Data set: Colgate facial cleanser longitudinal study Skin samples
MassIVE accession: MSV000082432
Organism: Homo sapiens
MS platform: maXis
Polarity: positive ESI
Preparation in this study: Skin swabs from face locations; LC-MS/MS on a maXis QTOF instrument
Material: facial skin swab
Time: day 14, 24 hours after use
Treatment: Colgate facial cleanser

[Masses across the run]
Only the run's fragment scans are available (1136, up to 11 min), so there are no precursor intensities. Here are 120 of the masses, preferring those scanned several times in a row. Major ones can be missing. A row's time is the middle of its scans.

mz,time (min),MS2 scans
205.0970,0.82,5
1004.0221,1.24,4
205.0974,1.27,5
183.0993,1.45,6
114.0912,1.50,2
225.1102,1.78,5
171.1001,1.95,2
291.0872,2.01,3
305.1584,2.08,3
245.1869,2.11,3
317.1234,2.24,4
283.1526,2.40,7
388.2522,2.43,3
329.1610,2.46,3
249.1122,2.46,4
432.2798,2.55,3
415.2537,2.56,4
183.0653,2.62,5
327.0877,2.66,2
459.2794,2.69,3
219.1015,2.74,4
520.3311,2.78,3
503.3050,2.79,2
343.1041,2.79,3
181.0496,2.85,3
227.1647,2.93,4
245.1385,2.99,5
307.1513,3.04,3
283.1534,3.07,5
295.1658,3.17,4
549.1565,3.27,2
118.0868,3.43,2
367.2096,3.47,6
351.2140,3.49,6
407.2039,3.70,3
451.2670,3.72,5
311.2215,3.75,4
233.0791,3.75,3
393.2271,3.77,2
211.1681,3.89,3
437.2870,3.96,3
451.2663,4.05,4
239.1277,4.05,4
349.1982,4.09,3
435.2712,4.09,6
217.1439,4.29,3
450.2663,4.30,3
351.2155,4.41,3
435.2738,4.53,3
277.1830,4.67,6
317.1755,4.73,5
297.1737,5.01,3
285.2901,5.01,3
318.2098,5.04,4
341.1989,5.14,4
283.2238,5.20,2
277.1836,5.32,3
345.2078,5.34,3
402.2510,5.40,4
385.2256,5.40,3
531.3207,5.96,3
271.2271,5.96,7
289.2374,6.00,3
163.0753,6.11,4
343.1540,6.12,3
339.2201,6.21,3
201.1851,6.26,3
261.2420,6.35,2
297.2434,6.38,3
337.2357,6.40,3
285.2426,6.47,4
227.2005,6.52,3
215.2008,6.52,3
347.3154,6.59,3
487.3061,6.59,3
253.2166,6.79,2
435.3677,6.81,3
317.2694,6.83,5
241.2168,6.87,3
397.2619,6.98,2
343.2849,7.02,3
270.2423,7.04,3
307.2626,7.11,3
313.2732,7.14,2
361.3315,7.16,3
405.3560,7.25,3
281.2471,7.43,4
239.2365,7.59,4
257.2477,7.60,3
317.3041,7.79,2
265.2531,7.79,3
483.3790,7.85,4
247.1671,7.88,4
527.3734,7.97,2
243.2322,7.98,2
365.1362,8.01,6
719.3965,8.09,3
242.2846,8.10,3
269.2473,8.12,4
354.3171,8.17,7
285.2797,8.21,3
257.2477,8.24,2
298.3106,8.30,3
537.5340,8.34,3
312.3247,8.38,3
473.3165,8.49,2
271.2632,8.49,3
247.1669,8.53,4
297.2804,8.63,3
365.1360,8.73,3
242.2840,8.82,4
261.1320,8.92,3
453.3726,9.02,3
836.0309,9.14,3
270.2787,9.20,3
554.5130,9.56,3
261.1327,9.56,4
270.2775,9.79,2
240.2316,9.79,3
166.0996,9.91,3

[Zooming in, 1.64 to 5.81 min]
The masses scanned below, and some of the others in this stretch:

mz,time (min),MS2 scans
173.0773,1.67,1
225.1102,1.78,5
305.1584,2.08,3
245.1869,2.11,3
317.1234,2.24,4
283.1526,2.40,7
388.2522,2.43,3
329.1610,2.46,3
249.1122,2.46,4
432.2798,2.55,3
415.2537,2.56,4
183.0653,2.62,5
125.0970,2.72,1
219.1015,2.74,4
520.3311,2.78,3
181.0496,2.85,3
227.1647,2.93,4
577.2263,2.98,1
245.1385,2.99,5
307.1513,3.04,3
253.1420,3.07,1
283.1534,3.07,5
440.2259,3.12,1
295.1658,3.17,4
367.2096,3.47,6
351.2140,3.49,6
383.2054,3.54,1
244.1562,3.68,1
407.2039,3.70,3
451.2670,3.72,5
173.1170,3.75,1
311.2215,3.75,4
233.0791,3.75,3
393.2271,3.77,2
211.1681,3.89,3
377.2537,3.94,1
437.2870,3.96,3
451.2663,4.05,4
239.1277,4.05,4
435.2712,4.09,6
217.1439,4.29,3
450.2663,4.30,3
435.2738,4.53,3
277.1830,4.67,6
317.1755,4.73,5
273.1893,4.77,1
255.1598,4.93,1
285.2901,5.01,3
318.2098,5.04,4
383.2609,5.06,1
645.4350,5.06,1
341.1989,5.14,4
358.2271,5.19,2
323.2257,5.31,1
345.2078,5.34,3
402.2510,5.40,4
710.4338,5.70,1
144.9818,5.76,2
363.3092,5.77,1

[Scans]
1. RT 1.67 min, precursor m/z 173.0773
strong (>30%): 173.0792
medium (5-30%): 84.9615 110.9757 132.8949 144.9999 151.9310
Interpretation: Ion formula probably C6H14NaO4+. A better scan would help confirm this.

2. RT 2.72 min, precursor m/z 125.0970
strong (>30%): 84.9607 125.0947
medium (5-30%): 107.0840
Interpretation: Ion formula probably C8H13O+. A better scan would help confirm this.

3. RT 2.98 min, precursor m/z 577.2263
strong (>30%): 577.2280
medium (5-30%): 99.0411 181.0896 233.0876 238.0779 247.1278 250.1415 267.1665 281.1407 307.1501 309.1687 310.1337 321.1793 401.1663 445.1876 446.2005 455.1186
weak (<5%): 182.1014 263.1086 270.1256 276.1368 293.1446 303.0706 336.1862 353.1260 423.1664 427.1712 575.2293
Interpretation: Ion formula probably C27H38NaO12+. A better scan would help confirm this.
Annotated peaks: 577.2280: C27H38NaO12+ (precursor); 445.1876: C24H29O8+; 423.1664: C21H27O9+ loss of C6H11NaO3; 401.1663: C15H29O12+ loss of C12H9Na; 321.1793: C20H26NaO2+; 263.1086: C9H20NaO7+; 99.0411: C3H8NaO2+

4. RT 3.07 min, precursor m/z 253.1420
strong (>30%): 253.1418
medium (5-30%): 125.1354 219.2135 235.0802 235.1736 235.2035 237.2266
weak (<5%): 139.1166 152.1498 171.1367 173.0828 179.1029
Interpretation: Ion formula probably C12H22NaO4+. A better scan would help confirm this.

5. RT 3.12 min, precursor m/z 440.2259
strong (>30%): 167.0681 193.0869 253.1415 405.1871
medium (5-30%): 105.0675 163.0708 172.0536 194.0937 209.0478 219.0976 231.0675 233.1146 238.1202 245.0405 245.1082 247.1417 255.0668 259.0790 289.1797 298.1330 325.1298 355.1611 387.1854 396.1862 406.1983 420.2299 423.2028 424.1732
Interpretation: Ion formula probably C22H34NO8+.
Annotated peaks: 423.2028: C22H31O8+ loss of NH3; 405.1871: C22H29O7+ loss of H2O + NH3; 289.1797: C18H25O3+ loss of C4H9NO5; 259.0790: C11H15O7+ loss of C11H19NO; 253.1415: C14H21O4+ loss of C8H13NO4; 193.0869: C11H13O3+

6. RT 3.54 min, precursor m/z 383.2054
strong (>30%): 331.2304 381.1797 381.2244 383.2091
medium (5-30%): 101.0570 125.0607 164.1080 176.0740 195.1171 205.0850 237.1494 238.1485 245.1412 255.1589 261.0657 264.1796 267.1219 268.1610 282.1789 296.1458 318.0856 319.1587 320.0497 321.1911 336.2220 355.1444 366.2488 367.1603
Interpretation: Ion formula probably C20H31O7+. Another ion of the same compound would help confirm this. Some main peaks are unassigned, so the spectrum may be mixed.

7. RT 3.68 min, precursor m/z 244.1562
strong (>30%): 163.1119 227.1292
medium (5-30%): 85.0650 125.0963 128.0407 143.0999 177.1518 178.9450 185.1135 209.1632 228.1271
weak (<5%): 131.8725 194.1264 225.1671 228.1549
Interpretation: Ion formula probably C12H22NO4+. A better scan would help confirm this.
Annotated peaks: 227.1292: C12H19O4+ loss of NH3; 163.1119: C11H15O+; 125.0963: C8H13O+ loss of C4H9NO3; 85.0650: C5H9O+ loss of C7H13NO3

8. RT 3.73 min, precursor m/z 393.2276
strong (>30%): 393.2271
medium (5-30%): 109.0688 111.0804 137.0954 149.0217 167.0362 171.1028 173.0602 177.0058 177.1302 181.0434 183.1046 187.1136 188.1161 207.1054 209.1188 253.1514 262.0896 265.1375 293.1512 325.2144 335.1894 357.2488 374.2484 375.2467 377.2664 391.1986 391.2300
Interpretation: Ion formula probably C20H34NaO6+. A better scan would help confirm this.

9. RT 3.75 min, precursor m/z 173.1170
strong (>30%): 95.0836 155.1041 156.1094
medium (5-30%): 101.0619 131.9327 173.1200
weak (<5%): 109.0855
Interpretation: Composition C9H17O3+; not identified further. A better scan would help confirm this.

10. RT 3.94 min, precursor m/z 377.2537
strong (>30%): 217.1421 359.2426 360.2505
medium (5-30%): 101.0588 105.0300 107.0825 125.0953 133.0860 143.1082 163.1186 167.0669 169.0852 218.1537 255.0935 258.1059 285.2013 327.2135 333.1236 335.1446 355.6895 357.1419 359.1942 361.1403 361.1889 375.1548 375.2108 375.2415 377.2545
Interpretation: Ranked ion formulas (unconfirmed): C19H37O7+ 0.66; C20H33N4O3+ 0.32. If right, neutral C19H36O7, [M+H]+. Assuming C19H37O7+: assigned product ions: 359.2426 C19H35O6+, 327.2135 C18H31O5+, 217.1421 C11H21O4+, 169.0852 C9H13O3+, 133.0860 C6H13O3+, 125.0953 C8H13O+, 101.0588 C5H9O2+. Precursor loses H2O to 359.2426.

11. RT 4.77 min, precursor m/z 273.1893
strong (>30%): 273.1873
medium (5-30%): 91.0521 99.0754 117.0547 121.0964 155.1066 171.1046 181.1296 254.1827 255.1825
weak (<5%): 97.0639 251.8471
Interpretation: Fragments with one fitting formula: 121.0964 C4H13N2O2+.

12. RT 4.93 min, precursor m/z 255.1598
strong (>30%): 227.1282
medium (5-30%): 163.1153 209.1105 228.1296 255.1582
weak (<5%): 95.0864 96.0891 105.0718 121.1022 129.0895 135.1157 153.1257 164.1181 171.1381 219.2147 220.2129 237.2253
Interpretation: Ion formula probably C14H23O4+. A better scan would help confirm this.
Candidates for C14H22O4 [M+H]+, with the chance of each: ethyl 2-hydroxy-4-oxo-6-pentylcyclohex-2-ene-1-carboxylate, CCCCCC1CC(=O)C=C(O)C1C(=O)OCC (4%); CCOC(=O)CC1(C)CCC2C1C(=O)OC2(C)C (3%); CCCC12CCC(O1)C(C)(C(=O)OCC)C(=O)C2 (3%); other (90%)
Annotated peaks: 255.1582: C14H23O4+ (precursor); 227.1282: C12H19O4+ loss of C2H4; 171.1381: C10H19O2+ loss of C4H4O2

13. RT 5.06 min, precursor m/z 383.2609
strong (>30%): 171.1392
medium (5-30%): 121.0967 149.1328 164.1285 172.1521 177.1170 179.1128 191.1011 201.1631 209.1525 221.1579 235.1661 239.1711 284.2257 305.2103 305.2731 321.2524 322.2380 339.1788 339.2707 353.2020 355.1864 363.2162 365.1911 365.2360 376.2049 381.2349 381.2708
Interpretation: Precursor loses CO2 to 339.2707. Fragments with one fitting formula: 149.1328 C11H17+.

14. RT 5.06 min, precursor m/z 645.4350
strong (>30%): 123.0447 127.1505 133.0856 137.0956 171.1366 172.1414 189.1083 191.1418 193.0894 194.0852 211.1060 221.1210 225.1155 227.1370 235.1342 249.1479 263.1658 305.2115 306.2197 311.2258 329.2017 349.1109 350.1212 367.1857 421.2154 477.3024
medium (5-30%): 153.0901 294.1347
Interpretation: Fragments with one fitting formula: 123.0447 C7H7O2+.

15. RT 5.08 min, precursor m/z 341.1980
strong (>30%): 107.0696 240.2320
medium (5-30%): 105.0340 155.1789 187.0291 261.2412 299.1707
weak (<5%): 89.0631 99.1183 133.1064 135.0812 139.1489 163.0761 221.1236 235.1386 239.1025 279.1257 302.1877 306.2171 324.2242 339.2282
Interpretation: [M+H]+ of C15H32O6S; a weak lead is 2-(2-undecoxyethoxy)ethyl hydrogen sulfate, CCCCCCCCCCCOCCOCCOS(=O)(=O)O or something close to it.
Annotated peaks: 261.2412: C15H33O3+ loss of SO3; 155.1789: C11H23+ loss of C4H10O6S; 107.0696: C4H11O3+; 105.0340: C7H5O+

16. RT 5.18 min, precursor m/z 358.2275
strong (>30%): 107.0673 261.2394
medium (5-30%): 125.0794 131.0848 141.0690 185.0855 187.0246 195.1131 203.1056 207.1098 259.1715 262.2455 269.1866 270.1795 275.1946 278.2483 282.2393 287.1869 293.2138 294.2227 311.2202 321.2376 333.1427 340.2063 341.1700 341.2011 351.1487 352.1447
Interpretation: Comes out with scan 15, and together they fit one molecule, C15H32O6S, as [M+H]+ there and [M+NH4]+ here. The ion is then C15H36NO6S+.

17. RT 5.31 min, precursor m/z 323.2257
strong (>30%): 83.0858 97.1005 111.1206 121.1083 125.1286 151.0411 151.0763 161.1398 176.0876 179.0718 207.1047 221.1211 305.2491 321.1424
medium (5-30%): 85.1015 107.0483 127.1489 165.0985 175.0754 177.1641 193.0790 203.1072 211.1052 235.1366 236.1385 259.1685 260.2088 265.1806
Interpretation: Fragments with one fitting formula: 127.1489 C9H19+, 97.1005 C7H13+, 85.1015 C6H13+, 83.0858 C6H11+.

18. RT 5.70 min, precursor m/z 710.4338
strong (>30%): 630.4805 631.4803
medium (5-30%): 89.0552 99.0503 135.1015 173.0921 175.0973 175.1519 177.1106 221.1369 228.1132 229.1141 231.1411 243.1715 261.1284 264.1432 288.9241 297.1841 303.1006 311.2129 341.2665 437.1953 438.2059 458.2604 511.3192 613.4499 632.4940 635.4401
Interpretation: Precursor loses SO3 to 630.4805. Fragments with one fitting formula: 135.1015 C6H15O3+.

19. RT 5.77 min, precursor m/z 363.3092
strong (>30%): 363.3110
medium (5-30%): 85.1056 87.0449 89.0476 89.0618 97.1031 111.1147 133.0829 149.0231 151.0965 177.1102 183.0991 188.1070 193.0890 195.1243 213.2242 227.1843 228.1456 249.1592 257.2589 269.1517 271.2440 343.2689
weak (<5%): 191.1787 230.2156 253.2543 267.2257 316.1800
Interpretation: C20H43O5+; most likely C20H42O5 as [M+H]+. No structure assigned.

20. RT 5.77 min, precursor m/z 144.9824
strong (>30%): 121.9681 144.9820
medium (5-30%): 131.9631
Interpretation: Ion formula probably C5H2N2NaS+. A better scan would help confirm this. Some main peaks are unassigned, so the spectrum may be mixed.

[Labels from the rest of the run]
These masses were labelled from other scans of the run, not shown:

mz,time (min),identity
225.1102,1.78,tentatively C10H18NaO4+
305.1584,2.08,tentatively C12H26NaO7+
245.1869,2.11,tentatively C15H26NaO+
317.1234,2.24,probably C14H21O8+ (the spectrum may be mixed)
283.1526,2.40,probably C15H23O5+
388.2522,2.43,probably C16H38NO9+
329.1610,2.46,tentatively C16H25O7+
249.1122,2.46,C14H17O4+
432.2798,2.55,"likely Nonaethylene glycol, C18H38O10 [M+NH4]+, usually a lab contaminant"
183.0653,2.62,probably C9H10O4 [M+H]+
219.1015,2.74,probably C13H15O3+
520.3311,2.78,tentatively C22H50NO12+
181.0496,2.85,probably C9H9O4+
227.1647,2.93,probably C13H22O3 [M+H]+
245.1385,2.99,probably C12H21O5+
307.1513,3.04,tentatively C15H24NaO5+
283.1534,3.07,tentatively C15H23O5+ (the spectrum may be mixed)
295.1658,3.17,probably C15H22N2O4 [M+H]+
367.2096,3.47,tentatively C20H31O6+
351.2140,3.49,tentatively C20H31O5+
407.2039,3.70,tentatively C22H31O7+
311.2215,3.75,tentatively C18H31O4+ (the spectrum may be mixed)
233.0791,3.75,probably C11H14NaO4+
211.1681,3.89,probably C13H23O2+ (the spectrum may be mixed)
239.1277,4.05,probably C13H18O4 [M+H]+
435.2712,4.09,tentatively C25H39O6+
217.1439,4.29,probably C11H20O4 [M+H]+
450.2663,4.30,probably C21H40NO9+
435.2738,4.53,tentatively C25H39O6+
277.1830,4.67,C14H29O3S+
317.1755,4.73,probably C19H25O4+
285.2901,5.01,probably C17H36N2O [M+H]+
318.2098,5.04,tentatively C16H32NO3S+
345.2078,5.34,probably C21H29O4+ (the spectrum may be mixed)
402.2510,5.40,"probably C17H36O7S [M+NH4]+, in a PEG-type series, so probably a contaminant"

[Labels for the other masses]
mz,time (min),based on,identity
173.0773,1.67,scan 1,tentatively C6H14NaO4+
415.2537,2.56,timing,"probably [M+H]+ of the molecule that gives 432.2798 (likely Nonaethylene glycol), usually a lab contaminant"
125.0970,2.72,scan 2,tentatively C8H13O+
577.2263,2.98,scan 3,tentatively C27H38NaO12+
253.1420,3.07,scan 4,tentatively C12H22NaO4+
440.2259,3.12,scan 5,tentatively C22H34NO8+
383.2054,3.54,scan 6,tentatively C20H31O7+ (the spectrum may be mixed)
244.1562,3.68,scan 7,tentatively C12H22NO4+
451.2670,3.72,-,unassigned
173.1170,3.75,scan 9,probably C9H17O3+
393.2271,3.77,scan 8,tentatively C20H34NaO6+
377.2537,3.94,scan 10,unassigned
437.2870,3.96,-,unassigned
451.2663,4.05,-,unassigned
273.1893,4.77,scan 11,unassigned
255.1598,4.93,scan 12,tentatively C14H23O4+
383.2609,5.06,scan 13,unassigned
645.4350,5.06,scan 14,unassigned
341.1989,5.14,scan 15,"tentatively 2-(2-undecoxyethoxy)ethyl hydrogen sulfate or an isomer, C15H32O6S [M+H]+, usually a lab contaminant"
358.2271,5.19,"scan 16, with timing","probably [M+NH4]+ of the molecule that gives 341.1989 (tentatively 2-(2-undecoxyethoxy)ethyl hydrogen sulfate or an isomer), usually a lab contaminant"
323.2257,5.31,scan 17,unassigned
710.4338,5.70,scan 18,unassigned
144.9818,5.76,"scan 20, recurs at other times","tentatively C5H2N2NaS+ (the spectrum may be mixed) (perhaps background, or a peak's tail)"
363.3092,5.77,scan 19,probably C20H42O5 [M+H]+

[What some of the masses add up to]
- At 2.55 min, 2 masses probably come from one molecule, likely Nonaethylene glycol (C18H38O10), usually a lab contaminant: 432.2798 [M+NH4]+ and 415.2537 [M+H]+.
- At 5.14 min, 2 masses probably come from one molecule, tentatively 2-(2-undecoxyethoxy)ethyl hydrogen sulfate or an isomer (C15H32O6S), usually a lab contaminant: 341.1989 [M+H]+ and 358.2271 [M+NH4]+.